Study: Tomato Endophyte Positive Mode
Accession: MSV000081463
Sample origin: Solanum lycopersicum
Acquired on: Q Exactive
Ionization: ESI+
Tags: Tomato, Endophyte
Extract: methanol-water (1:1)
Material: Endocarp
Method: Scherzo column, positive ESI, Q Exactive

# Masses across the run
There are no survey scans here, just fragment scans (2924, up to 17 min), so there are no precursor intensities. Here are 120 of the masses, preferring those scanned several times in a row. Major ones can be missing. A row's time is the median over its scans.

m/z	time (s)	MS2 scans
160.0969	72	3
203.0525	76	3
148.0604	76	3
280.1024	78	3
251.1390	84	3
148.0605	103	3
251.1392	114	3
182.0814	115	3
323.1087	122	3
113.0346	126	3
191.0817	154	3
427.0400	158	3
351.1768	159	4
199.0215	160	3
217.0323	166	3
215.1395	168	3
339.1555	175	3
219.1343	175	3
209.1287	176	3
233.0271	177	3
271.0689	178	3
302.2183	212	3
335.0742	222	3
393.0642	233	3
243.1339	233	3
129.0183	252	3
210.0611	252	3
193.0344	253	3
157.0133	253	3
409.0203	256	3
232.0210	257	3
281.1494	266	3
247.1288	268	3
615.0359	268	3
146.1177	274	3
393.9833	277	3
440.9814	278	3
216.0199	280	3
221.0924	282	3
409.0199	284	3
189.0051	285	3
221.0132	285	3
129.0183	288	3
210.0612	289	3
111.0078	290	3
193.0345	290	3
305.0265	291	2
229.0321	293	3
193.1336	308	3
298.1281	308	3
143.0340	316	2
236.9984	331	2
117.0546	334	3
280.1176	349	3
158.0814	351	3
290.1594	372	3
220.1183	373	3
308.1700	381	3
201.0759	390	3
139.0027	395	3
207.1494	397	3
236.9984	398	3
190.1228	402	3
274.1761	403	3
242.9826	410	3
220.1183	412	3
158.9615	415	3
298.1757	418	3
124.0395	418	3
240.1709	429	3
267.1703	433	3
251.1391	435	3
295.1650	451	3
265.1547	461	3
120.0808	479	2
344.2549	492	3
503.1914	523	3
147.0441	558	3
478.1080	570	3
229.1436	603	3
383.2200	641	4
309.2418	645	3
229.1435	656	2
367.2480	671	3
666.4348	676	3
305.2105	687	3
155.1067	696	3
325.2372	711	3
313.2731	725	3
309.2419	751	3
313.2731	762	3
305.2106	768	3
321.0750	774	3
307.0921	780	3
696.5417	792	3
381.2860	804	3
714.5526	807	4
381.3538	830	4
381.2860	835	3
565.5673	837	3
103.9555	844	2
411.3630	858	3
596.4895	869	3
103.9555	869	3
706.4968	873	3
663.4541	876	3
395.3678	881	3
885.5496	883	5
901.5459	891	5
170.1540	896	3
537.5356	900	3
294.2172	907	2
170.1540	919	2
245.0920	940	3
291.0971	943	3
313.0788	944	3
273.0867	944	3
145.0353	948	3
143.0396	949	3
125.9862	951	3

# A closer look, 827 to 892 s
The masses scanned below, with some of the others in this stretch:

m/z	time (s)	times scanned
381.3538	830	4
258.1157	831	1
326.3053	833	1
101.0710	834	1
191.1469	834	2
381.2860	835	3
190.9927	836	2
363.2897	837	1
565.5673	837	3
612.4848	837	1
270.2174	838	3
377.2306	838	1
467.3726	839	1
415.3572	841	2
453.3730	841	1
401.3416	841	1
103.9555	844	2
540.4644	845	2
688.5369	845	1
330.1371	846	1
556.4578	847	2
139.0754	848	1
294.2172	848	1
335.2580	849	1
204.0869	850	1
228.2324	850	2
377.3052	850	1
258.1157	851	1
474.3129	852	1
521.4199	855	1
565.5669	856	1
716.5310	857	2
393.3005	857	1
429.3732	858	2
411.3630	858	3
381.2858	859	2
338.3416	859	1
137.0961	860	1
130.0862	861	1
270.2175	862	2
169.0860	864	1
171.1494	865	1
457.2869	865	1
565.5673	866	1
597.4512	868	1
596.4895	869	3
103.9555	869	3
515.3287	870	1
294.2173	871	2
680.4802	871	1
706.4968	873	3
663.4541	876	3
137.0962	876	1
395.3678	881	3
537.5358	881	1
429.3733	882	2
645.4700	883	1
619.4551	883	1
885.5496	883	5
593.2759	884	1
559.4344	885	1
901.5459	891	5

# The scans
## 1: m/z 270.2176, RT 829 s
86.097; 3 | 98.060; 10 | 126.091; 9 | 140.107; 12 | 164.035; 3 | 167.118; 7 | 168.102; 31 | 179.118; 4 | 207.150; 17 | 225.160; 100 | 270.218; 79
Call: Likely formula C14H27N3O2 ([M+H]+, ion C14H28N3O2+). Estimated probability 0.90.
Peak formulas, by exact mass: 98.060 = C5H8NO+ | 126.091 = C7H12NO+ | 140.107 = C8H14NO+ | 167.118 = C9H15N2O+ | 168.102 = C9H14NO2+ | 207.150 = C12H19N2O+ | 225.160 = C12H21N2O2+ | 270.218 = precursor

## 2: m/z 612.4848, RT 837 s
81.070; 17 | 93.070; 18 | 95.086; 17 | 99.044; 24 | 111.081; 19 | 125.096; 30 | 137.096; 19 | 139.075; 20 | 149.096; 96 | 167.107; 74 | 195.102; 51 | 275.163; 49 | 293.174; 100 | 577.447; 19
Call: Precursor loses H2O + NH3 to 577.447. Formula candidates: C35H66NO7+ 0.84. The first would be C35H62O7 as [M+NH4]+. Under C35H66NO7+: fragment formulas: 577.447 C35H61O6+, 293.174 C17H25O4+, 275.163 C17H23O3+, 195.102 C11H15O3+, 167.107 C10H15O2+, 149.096 C10H13O+, 139.075 C8H11O2+, 137.096 C9H13O+, 125.096 C8H13O+, 111.081 C7H11O+, 99.044 C5H7O2+, 95.086 C7H11+, 93.070 C7H9+, 81.070 C6H9+. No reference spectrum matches.

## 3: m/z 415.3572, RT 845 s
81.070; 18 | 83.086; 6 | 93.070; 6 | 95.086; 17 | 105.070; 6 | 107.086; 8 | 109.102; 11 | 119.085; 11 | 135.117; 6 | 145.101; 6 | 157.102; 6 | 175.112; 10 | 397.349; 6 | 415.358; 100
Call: Likely formula C28H46O2 ([M+H]+, ion C28H47O2+). Estimated probability 0.82.
Ranked candidates for C28H46O2 [M+H]+: 7-Ketocampesterol, CC(C)C(C)CCC(C)C1CCC2C3C(=O)C=C4CC(O)CCC4(C)C3CCC12C, p=0.12 | CC(C)C(C)CCC(C)C1CCC2C3C(C=O)=C4CC(O)CCC4(C)C3CCC12C, p=0.10 | 5a-Campestan-3,6-dion, CC(C)C(C)CCC(C)C1CCC2C3CC(=O)C4CC(=O)CCC4(C)C3CCC12C, p=0.04 | CCC(CCCC1CCC2C3C(=O)C=C4CC(O)CCC4(C)C3CCC12C)C(C)C, p=0.04 | CC(CCCC(C)(C)C)C1CCC2C3C(=O)C=C4CC(O)CCC4(C)C3CCC12C, p=0.03 | other, p=0.67
Peak formulas, by exact mass: 81.070 = C6H9+ | 83.086 = C6H11+ | 93.070 = C7H9+ | 95.086 = C7H11+ | 105.070 = C8H9+ | 107.086 = C8H11+ | 109.102 = C8H13+ | 119.085 = C9H11+ | 135.117 = C10H15+ | 145.101 = C11H13+ | 157.102 = C12H13+ | 175.112 = C12H15O+ | 397.349 = C28H45O+ | 415.358 = precursor

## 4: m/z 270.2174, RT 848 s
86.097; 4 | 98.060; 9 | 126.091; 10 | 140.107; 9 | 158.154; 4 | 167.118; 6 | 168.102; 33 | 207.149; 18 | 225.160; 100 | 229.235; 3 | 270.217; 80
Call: Likely formula C14H27N3O2 ([M+H]+, ion C14H28N3O2+). Estimated probability 0.90.
Peak formulas, by exact mass: 98.060 = C5H8NO+ | 126.091 = C7H12NO+ | 140.107 = C8H14NO+ | 167.118 = C9H15N2O+ | 168.102 = C9H14NO2+ | 207.149 = C12H19N2O+ | 225.160 = C12H21N2O2+ | 270.217 = precursor

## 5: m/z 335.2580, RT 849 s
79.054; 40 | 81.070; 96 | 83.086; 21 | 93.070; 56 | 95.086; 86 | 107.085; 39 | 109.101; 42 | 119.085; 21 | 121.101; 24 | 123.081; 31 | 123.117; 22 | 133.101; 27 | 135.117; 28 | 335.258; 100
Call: The ion is C21H35O3+. Estimated probability 1.00.
Peak formulas, by exact mass: 79.054 = C6H7+ | 81.070 = C6H9+ | 83.086 = C6H11+ | 93.070 = C7H9+ | 95.086 = C7H11+ | 107.085 = C8H11+ | 109.101 = C8H13+ | 119.085 = C9H11+ | 121.101 = C9H13+ | 123.081 = C8H11O+ | 123.117 = C9H15+ | 133.101 = C10H13+ | 135.117 = C10H15+ | 335.258 = precursor

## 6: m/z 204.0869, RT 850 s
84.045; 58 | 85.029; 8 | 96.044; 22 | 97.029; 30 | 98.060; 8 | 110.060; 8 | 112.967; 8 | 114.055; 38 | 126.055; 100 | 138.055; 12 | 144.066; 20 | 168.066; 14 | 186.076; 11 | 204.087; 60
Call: The ion is C8H14NO5+. Estimated probability 1.00.
Peak formulas, by exact mass: 84.045 = C4H6NO+ | 85.029 = C4H5O2+ | 96.044 = C5H6NO+ | 97.029 = C5H5O2+ | 98.060 = C5H8NO+ | 110.060 = C6H8NO+ | 114.055 = C5H8NO2+ | 126.055 = C6H8NO2+ | 138.055 = C7H8NO2+ | 144.066 = C6H10NO3+ | 168.066 = C8H10NO3+ | 186.076 = C8H12NO4+ | 204.087 = precursor

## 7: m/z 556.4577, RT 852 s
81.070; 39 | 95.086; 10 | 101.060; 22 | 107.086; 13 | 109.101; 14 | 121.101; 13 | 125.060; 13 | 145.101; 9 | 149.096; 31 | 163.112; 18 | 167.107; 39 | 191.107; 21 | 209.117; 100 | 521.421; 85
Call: Likely formula C32H58O6 ([M+NH4]+, ion C32H62NO6+). Estimated probability 0.81.
Peak formulas, by exact mass: 81.070 = C6H9+ | 95.086 = C7H11+ | 101.060 = C5H9O2+ | 107.086 = C8H11+ | 109.101 = C8H13+ | 121.101 = C9H13+ | 125.060 = C7H9O2+ | 145.101 = C11H13+ | 149.096 = C10H13O+ | 163.112 = C11H15O+ | 167.107 = C10H15O2+ | 191.107 = C12H15O2+ | 209.117 = C12H17O3+ | 521.421 = C32H57O5+

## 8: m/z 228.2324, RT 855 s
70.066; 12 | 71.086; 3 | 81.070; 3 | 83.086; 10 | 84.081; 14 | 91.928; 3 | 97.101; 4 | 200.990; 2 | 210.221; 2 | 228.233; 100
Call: Likely formula C14H29NO ([M+H]+, ion C14H30NO+). Estimated probability 0.95.
Ranked candidates for C14H29NO [M+H]+: N-tetradecylidenehydroxylamine, CCCCCCCCCCCCCC=NO, p=0.15 | other, p=0.85
Peak formulas, by exact mass: 70.066 = C4H8N+ | 71.086 = C5H11+ | 81.070 = C6H9+ | 83.086 = C6H11+ | 84.081 = C5H10N+ | 97.101 = C7H13+ | 210.221 = C14H28N+ | 228.233 = precursor

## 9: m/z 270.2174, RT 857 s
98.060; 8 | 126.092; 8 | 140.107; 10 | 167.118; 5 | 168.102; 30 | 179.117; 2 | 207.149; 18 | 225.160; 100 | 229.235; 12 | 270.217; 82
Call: Likely formula C14H27N3O2 ([M+H]+, ion C14H28N3O2+). Estimated probability 0.90.
Peak formulas, by exact mass: 98.060 = C5H8NO+ | 126.092 = C7H12NO+ | 140.107 = C8H14NO+ | 167.118 = C9H15N2O+ | 168.102 = C9H14NO2+ | 207.149 = C12H19N2O+ | 225.160 = C12H21N2O2+ | 270.217 = precursor

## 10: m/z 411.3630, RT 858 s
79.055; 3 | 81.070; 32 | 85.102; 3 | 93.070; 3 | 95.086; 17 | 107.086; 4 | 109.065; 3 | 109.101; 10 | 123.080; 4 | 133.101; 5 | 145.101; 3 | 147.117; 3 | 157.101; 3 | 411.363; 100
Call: Best ion formula, uncertain: C29H47O+. Estimated probability 0.64.
Peak formulas, by exact mass: 79.055 = C6H7+ | 81.070 = C6H9+ | 85.102 = C6H13+ | 93.070 = C7H9+ | 95.086 = C7H11+ | 107.086 = C8H11+ | 109.065 = C7H9O+ | 109.101 = C8H13+ | 123.080 = C8H11O+ | 133.101 = C10H13+ | 145.101 = C11H13+ | 147.117 = C11H15+ | 157.101 = C12H13+ | 411.363 = precursor

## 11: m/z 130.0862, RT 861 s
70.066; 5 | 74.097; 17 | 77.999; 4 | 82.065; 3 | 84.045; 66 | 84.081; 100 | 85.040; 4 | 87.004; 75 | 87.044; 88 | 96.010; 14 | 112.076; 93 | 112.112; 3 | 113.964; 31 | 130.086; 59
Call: Likely formula C6H11NO2 ([M+H]+, ion C6H12NO2+). Estimated probability 0.86.
Peak formulas, by exact mass: 70.066 = C4H8N+ | 74.097 = C4H12N+ | 84.045 = C4H6NO+ | 84.081 = C5H10N+ | 87.044 = C4H7O2+ | 112.076 = C6H10NO+ | 130.086 = precursor

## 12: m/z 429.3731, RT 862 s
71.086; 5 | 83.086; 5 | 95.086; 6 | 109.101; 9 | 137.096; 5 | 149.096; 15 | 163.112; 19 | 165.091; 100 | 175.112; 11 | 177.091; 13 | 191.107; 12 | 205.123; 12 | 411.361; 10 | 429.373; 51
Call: The ion is C29H49O2+. Estimated probability 0.98.
Peak formulas, by exact mass: 71.086 = C5H11+ | 83.086 = C6H11+ | 95.086 = C7H11+ | 109.101 = C8H13+ | 137.096 = C9H13O+ | 149.096 = C10H13O+ | 163.112 = C11H15O+ | 165.091 = C10H13O2+ | 175.112 = C12H15O+ | 177.091 = C11H13O2+ | 191.107 = C12H15O2+ | 205.123 = C13H17O2+ | 411.361 = C29H47O+ | 429.373 = precursor

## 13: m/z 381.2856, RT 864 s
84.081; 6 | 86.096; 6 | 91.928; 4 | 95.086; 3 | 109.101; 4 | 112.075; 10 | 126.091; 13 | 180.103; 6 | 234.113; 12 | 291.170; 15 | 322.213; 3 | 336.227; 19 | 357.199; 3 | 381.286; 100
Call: Tentatively CCCCN1C(=O)C(CC(=O)NCCCN(C)C)CC(C(=O)N(C)C)=C1C (C20H36N4O3, [M+H]+). A better scan would help confirm this. Estimated probability 0.50.
Ranked candidates for C20H36N4O3 [M+H]+: CCCCN1C(=O)C(CC(=O)NCCCN(C)C)CC(C(=O)N(C)C)=C1C, p=0.50 | other, p=0.50
Peak formulas, by exact mass: 84.081 = C5H10N+ | 86.096 = C5H12N+ | 95.086 = C7H11+ | 109.101 = C8H13+ | 112.075 = C6H10NO+ | 126.091 = C7H12NO+ | 180.103 = C10H14NO2+ | 322.213 = C17H28N3O3+ | 336.227 = C18H30N3O3+ | 381.286 = precursor

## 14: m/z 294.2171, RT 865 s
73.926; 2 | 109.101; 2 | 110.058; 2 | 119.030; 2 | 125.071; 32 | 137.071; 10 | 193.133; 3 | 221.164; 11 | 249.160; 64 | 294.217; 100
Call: Precursor loses C2H7N to 249.160. Formula candidates: C16H28N3O2+ 0.66. Under C16H28N3O2+: fragment formulas: 249.160 C14H21N2O2+, 221.164 C13H21N2O+, 193.133 C11H17N2O+, 137.071 C7H9N2O+, 125.071 C6H9N2O+. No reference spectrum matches.

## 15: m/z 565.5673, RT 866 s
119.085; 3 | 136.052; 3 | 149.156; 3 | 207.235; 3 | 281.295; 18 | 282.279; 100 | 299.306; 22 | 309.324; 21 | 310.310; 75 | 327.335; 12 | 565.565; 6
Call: [M+H]+ of C36H72N2O2; probably N-[2-(hexadecanoylamino)ethyl]octadecanamide, CCCCCCCCCCCCCCCCCC(=O)NCCNC(=O)CCCCCCCCCCCCCCC or a near isomer. Estimated probability 0.73.
Peak formulas, by exact mass: 281.295 = C18H37N2+ | 282.279 = C18H36NO+ | 299.306 = C18H39N2O+ | 310.310 = C20H40NO+ | 565.565 = precursor

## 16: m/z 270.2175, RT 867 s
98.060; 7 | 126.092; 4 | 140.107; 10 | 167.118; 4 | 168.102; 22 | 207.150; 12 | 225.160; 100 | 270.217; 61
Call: Likely formula C14H27N3O2 ([M+H]+, ion C14H28N3O2+). Estimated probability 0.90.
Peak formulas, by exact mass: 98.060 = C5H8NO+ | 140.107 = C8H14NO+ | 168.102 = C9H14NO2+ | 207.150 = C12H19N2O+ | 225.160 = C12H21N2O2+ | 270.217 = precursor

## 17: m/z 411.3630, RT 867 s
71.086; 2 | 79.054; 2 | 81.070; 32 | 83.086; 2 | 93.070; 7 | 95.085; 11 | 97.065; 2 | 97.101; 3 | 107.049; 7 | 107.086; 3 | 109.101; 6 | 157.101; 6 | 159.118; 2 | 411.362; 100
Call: [M+H]+ of C29H46O; a weak lead is Stigmasta-3,5-dien-7-one, CCC(CCC(C)C1CCC2C3C(=O)C=C4C=CCCC4(C)C3CCC12C)C(C)C or something close to it. Estimated probability 0.51. Class: Steroids and steroid derivatives.
Ranked candidates for C29H46O [M+H]+: Stigmasta-3,5-dien-7-one, CCC(CCC(C)C1CCC2C3C(=O)C=C4C=CCCC4(C)C3CCC12C)C(C)C, p=0.41 | Stigmasta-4,6-dien-3-one, CCC(CCC(C)C1CCC2C3C=CC4=CC(=O)CCC4(C)C3CCC12C)C(C)C, p=0.14 | CCC(CCC(C)C1CCC2C3CC(=O)C4=CC=CCC4(C)C3CCC12C)C(C)C, p=0.04 | other, p=0.41
Peak formulas, by exact mass: 71.086 = C5H11+ | 79.054 = C6H7+ | 81.070 = C6H9+ | 83.086 = C6H11+ | 93.070 = C7H9+ | 95.085 = C7H11+ | 97.065 = C6H9O+ | 97.101 = C7H13+ | 107.049 = C7H7O+ | 107.086 = C8H11+ | 109.101 = C8H13+ | 157.101 = C12H13+ | 411.362 = precursor

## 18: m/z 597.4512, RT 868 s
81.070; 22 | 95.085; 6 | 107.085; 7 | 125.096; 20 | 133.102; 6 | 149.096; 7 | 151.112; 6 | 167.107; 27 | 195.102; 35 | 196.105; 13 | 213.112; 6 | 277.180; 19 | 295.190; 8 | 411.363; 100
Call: Formula candidates: C38H61O5+ 0.87. Under C38H61O5+: assigned product ions: 411.363 C29H47O+, 295.190 C17H27O4+, 277.180 C17H25O3+, 213.112 C11H17O4+, 195.102 C11H15O3+, 167.107 C10H15O2+, 151.112 C10H15O+, 149.096 C10H13O+, 133.102 C10H13+, 125.096 C8H13O+, 107.085 C8H11+, 95.085 C7H11+, 81.070 C6H9+. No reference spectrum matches.

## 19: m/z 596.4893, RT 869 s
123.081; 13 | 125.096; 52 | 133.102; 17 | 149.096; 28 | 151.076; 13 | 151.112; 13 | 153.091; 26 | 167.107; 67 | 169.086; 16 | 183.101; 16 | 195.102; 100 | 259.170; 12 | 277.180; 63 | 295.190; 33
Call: Likely formula C35H62O6 ([M+NH4]+, ion C35H66NO6+). Estimated probability 0.93.
Peak formulas, by exact mass: 123.081 = C8H11O+ | 125.096 = C8H13O+ | 133.102 = C10H13+ | 149.096 = C10H13O+ | 151.076 = C9H11O2+ | 151.112 = C10H15O+ | 153.091 = C9H13O2+ | 167.107 = C10H15O2+ | 169.086 = C9H13O3+ | 183.101 = C10H15O3+ | 195.102 = C11H15O3+ | 259.170 = C17H23O2+ | 277.180 = C17H25O3+ | 295.190 = C17H27O4+

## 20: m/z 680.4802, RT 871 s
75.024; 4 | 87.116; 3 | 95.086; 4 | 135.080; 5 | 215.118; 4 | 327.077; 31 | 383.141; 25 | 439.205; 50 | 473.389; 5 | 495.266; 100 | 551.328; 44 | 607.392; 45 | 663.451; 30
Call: Likely Tris(2,4-di-tert-butylphenyl)phosphate, CC(C)(C)c1ccc(OP(=O)(Oc2ccc(C(C)(C)C)cc2C(C)(C)C)Oc2ccc(C(C)(C)C)cc2C(C)(C)C)c(C(C)(C)C)c1 (C42H63O4P, [M+NH4]+). Estimated probability 0.83.
Ranked candidates for C42H63O4P [M+NH4]+: Tris(2,4-di-tert-butylphenyl)phosphate, CC(C)(C)c1ccc(OP(=O)(Oc2ccc(C(C)(C)C)cc2C(C)(C)C)Oc2ccc(C(C)(C)C)cc2C(C)(C)C)c(C(C)(C)C)c1, p=0.83 | other, p=0.17
Peak formulas, by exact mass: 135.080 = C9H11O+ | 383.141 = C22H24O4P+ | 439.205 = C26H32O4P+ | 495.266 = C30H40O4P+ | 551.328 = C34H48O4P+ | 607.392 = C38H56O4P+

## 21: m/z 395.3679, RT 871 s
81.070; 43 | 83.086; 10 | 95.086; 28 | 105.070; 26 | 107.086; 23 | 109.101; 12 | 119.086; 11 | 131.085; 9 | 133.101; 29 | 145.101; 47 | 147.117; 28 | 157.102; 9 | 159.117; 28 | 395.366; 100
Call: Likely formula C29H50O2 ([M+H-2H2O]+, ion C29H47+). Estimated probability 0.83.
Peak formulas, by exact mass: 81.070 = C6H9+ | 83.086 = C6H11+ | 95.086 = C7H11+ | 105.070 = C8H9+ | 107.086 = C8H11+ | 109.101 = C8H13+ | 119.086 = C9H11+ | 131.085 = C10H11+ | 133.101 = C10H13+ | 145.101 = C11H13+ | 147.117 = C11H15+ | 157.102 = C12H13+ | 159.117 = C12H15+ | 395.366 = precursor

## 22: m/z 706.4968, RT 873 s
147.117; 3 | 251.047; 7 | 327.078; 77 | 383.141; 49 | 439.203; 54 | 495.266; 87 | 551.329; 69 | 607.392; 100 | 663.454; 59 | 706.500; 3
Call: Formula candidates: C44H69NO4P+ 0.11. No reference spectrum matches.

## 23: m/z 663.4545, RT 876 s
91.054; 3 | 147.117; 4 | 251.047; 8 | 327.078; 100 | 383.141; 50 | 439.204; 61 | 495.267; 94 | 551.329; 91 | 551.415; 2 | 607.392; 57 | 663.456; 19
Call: Comes out with scan 20, and the two masses fit one molecule, C42H63O4P, as [M+NH4]+ there and [M+H]+ here. Without that clue: Precursor loses C4H8 to 607.392. Formula candidates: C42H64O4P+ 0.55. The first would be C42H63O4P as [M+H]+. Under C42H64O4P+: fragments: 607.392 C38H56O4P+, 551.329 C34H48O4P+, 495.267 C30H40O4P+, 439.204 C26H32O4P+, 383.141 C22H24O4P+, 327.078 C18H16O4P+, 251.047 C12H12O4P+, 147.117 C11H15+. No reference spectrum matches.

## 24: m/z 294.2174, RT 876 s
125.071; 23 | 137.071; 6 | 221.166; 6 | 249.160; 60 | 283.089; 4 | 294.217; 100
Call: Precursor loses C2H7N to 249.160. Formula candidates: C16H28N3O2+ 0.56. The first would be C16H27N3O2 as [M+H]+. Under C16H28N3O2+: fragment formulas: 249.160 C14H21N2O2+, 137.071 C7H9N2O+, 125.071 C6H9N2O+. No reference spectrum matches.

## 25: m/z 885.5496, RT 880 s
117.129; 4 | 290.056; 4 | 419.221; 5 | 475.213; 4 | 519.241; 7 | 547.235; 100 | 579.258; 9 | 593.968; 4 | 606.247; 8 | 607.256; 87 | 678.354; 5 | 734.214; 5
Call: [M+H]+ of C55H72N4O6; a weak lead is Pheophytin-b, C=Cc1c(C)c2cc3nc(c4c5[nH]c(cc6nc(cc1[nH]2)C(C=O)=C6CC)c(C)c5C(=O)C4C(=O)OC)C(CCC(=O)OCC=C(C)CCCC(C)CCCC(C)CCCC(C)C)C3C or something close to it. Estimated probability 0.65.
Peak formulas, by exact mass: 419.221 = C27H31O4+ | 519.241 = C32H31N4O3+ | 547.235 = C33H31N4O4+ | 607.256 = C35H35N4O6+ | 678.354 = C41H48N3O6+

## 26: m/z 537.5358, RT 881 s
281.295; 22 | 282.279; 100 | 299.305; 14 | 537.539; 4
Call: [M+H]+ of C34H68N2O2; probably N-[2-(hexadecanoylamino)ethyl]hexadecanamide, CCCCCCCCCCCCCCCC(=O)NCCNC(=O)CCCCCCCCCCCCCCC or a near isomer. Estimated probability 0.73.
Peak formulas, by exact mass: 281.295 = C18H37N2+ | 282.279 = C18H36NO+ | 537.539 = precursor

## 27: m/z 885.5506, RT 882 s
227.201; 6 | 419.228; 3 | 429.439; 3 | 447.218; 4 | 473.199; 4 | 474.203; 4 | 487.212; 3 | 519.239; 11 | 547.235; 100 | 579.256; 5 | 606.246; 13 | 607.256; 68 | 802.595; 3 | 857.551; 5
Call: [M+H]+ of C55H72N4O6; a weak lead is Pheophytin-b, C=Cc1c(C)c2cc3nc(c4c5[nH]c(cc6nc(cc1[nH]2)C(C=O)=C6CC)c(C)c5C(=O)C4C(=O)OC)C(CCC(=O)OCC=C(C)CCCC(C)CCCC(C)CCCC(C)C)C3C or something close to it. Estimated probability 0.65.
Peak formulas, by exact mass: 227.201 = C14H27O2+ | 519.239 = C32H31N4O3+ | 547.235 = C33H31N4O4+ | 606.246 = C35H34N4O6+• | 607.256 = C35H35N4O6+

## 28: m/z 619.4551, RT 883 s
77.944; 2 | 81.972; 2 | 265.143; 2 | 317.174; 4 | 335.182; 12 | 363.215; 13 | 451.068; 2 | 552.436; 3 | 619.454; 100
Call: Formula candidates: C35H64NaO7+ 0.24. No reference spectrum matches.

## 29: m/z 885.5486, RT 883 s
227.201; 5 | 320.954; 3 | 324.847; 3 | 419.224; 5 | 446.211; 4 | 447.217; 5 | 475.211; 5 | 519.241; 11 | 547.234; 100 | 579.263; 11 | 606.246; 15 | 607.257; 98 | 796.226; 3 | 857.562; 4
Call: [M+H]+ of C55H72N4O6; a weak lead is Pheophytin-b, C=Cc1c(C)c2cc3nc(c4c5[nH]c(cc6nc(cc1[nH]2)C(C=O)=C6CC)c(C)c5C(=O)C4C(=O)OC)C(CCC(=O)OCC=C(C)CCCC(C)CCCC(C)CCCC(C)C)C3C or something close to it. Estimated probability 0.65.
Peak formulas, by exact mass: 227.201 = C14H27O2+ | 446.211 = C31H28NO2+ | 475.211 = C29H31O6+ | 519.241 = C32H31N4O3+ | 547.234 = C33H31N4O4+ | 579.263 = C34H35N4O5+ | 606.246 = C35H34N4O6+• | 607.257 = C35H35N4O6+ | 857.562 = C54H73N4O5+

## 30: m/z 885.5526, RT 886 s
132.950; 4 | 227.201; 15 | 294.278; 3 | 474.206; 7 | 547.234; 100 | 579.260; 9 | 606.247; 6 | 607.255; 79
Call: [M+H]+ of C55H72N4O6; a weak lead is Pheophytin-b, C=Cc1c(C)c2cc3nc(c4c5[nH]c(cc6nc(cc1[nH]2)C(C=O)=C6CC)c(C)c5C(=O)C4C(=O)OC)C(CCC(=O)OCC=C(C)CCCC(C)CCCC(C)CCCC(C)C)C3C or something close to it. Estimated probability 0.65.
Peak formulas, by exact mass: 227.201 = C14H27O2+ | 474.206 = C32H28NO3+ | 547.234 = C33H31N4O4+ | 579.260 = C34H35N4O5+ | 607.255 = C35H35N4O6+

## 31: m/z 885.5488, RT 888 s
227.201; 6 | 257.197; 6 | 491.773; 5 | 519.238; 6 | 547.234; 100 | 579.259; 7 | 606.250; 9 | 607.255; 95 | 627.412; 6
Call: [M+H]+ of C55H72N4O6; a weak lead is Pheophytin-b, C=Cc1c(C)c2cc3nc(c4c5[nH]c(cc6nc(cc1[nH]2)C(C=O)=C6CC)c(C)c5C(=O)C4C(=O)OC)C(CCC(=O)OCC=C(C)CCCC(C)CCCC(C)CCCC(C)C)C3C or something close to it. Estimated probability 0.66.
Peak formulas, by exact mass: 227.201 = C14H27O2+ | 257.197 = C12H25N4O2+ | 519.238 = C32H31N4O3+ | 547.234 = C33H31N4O4+ | 579.259 = C34H35N4O5+ | 607.255 = C35H35N4O6+ | 627.412 = C35H55N4O6+

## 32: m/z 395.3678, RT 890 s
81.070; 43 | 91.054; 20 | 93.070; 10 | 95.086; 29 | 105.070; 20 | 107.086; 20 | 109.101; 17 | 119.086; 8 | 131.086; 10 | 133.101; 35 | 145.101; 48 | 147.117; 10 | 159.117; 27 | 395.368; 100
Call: Likely formula C29H50O2 ([M+H-2H2O]+, ion C29H47+). Estimated probability 0.83. Class: Steroids and steroid derivatives.
Peak formulas, by exact mass: 81.070 = C6H9+ | 91.054 = C7H7+ | 93.070 = C7H9+ | 95.086 = C7H11+ | 105.070 = C8H9+ | 107.086 = C8H11+ | 109.101 = C8H13+ | 119.086 = C9H11+ | 131.086 = C10H11+ | 133.101 = C10H13+ | 145.101 = C11H13+ | 147.117 = C11H15+ | 159.117 = C12H15+ | 395.368 = precursor

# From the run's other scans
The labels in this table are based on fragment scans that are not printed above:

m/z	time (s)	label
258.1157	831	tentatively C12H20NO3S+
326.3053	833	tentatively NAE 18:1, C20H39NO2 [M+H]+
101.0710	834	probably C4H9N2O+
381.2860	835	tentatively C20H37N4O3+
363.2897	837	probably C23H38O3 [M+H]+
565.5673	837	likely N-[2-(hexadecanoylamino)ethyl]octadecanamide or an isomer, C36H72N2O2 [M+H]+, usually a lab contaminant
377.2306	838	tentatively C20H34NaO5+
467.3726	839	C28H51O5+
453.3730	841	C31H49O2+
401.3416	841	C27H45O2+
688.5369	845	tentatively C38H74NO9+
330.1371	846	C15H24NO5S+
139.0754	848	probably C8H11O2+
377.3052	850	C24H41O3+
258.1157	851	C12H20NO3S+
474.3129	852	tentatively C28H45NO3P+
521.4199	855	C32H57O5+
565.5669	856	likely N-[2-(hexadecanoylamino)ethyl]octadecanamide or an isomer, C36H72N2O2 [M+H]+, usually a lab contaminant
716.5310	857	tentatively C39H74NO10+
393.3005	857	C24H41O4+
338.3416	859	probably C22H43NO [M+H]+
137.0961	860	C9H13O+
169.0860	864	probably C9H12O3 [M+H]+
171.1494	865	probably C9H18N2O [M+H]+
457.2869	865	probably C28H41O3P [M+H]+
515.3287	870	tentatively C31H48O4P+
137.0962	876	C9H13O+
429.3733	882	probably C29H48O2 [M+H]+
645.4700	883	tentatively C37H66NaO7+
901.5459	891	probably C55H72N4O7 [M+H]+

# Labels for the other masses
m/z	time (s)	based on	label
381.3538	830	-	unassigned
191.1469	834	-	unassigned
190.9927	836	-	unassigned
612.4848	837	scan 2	unassigned
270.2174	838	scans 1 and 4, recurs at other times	probably C14H27N3O2 [M+H]+ (perhaps background, or a peak's tail)
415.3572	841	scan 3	probably C28H46O2 [M+H]+
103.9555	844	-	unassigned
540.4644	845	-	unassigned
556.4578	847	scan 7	probably C32H58O6 [M+NH4]+
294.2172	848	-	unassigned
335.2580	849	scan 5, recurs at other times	C21H35O3+ (perhaps background, or a peak's tail)
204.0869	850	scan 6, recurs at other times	C8H14NO5+ (perhaps background, or a peak's tail)
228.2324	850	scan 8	probably C14H29NO [M+H]+
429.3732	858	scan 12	C29H49O2+
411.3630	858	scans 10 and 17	tentatively Stigmasta-3,5-dien-7-one or an isomer, C29H46O [M+H]+
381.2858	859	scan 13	tentatively CCCCN1C(=O)C(CC(=O)NCCCN(C)C)CC(C(=O)N(C)C)=C1C, C20H36N4O3 [M+H]+
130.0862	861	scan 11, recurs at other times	probably C6H11NO2 [M+H]+ (perhaps background, or a peak's tail)
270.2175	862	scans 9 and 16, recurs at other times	probably C14H27N3O2 [M+H]+ (perhaps background, or a peak's tail)
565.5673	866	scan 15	likely N-[2-(hexadecanoylamino)ethyl]octadecanamide or an isomer, C36H72N2O2 [M+H]+, usually a lab contaminant
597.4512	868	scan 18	unassigned
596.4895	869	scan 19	probably C35H62O6 [M+NH4]+
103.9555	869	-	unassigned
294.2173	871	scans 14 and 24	unassigned
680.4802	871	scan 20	likely Tris(2,4-di-tert-butylphenyl)phosphate, C42H63O4P [M+NH4]+, usually a lab contaminant
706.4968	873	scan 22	unassigned
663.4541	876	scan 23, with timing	probably [M+H]+ of the molecule that gives 680.4802 (likely Tris(2,4-di-tert-butylphenyl)phosphate), usually a lab contaminant
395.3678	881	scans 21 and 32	probably C29H50O2 [M+H-2H2O]+
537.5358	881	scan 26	likely N-[2-(hexadecanoylamino)ethyl]hexadecanamide or an isomer, C34H68N2O2 [M+H]+, usually a lab contaminant
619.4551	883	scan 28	unassigned
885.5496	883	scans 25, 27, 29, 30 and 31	tentatively Pheophytin-b or an isomer, C55H72N4O6 [M+H]+
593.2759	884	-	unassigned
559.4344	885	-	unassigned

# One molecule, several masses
- At 871 s, 2 masses probably come from one molecule, likely Tris(2,4-di-tert-butylphenyl)phosphate (C42H63O4P), usually a lab contaminant: 680.4802 [M+NH4]+ and 663.4541 [M+H]+.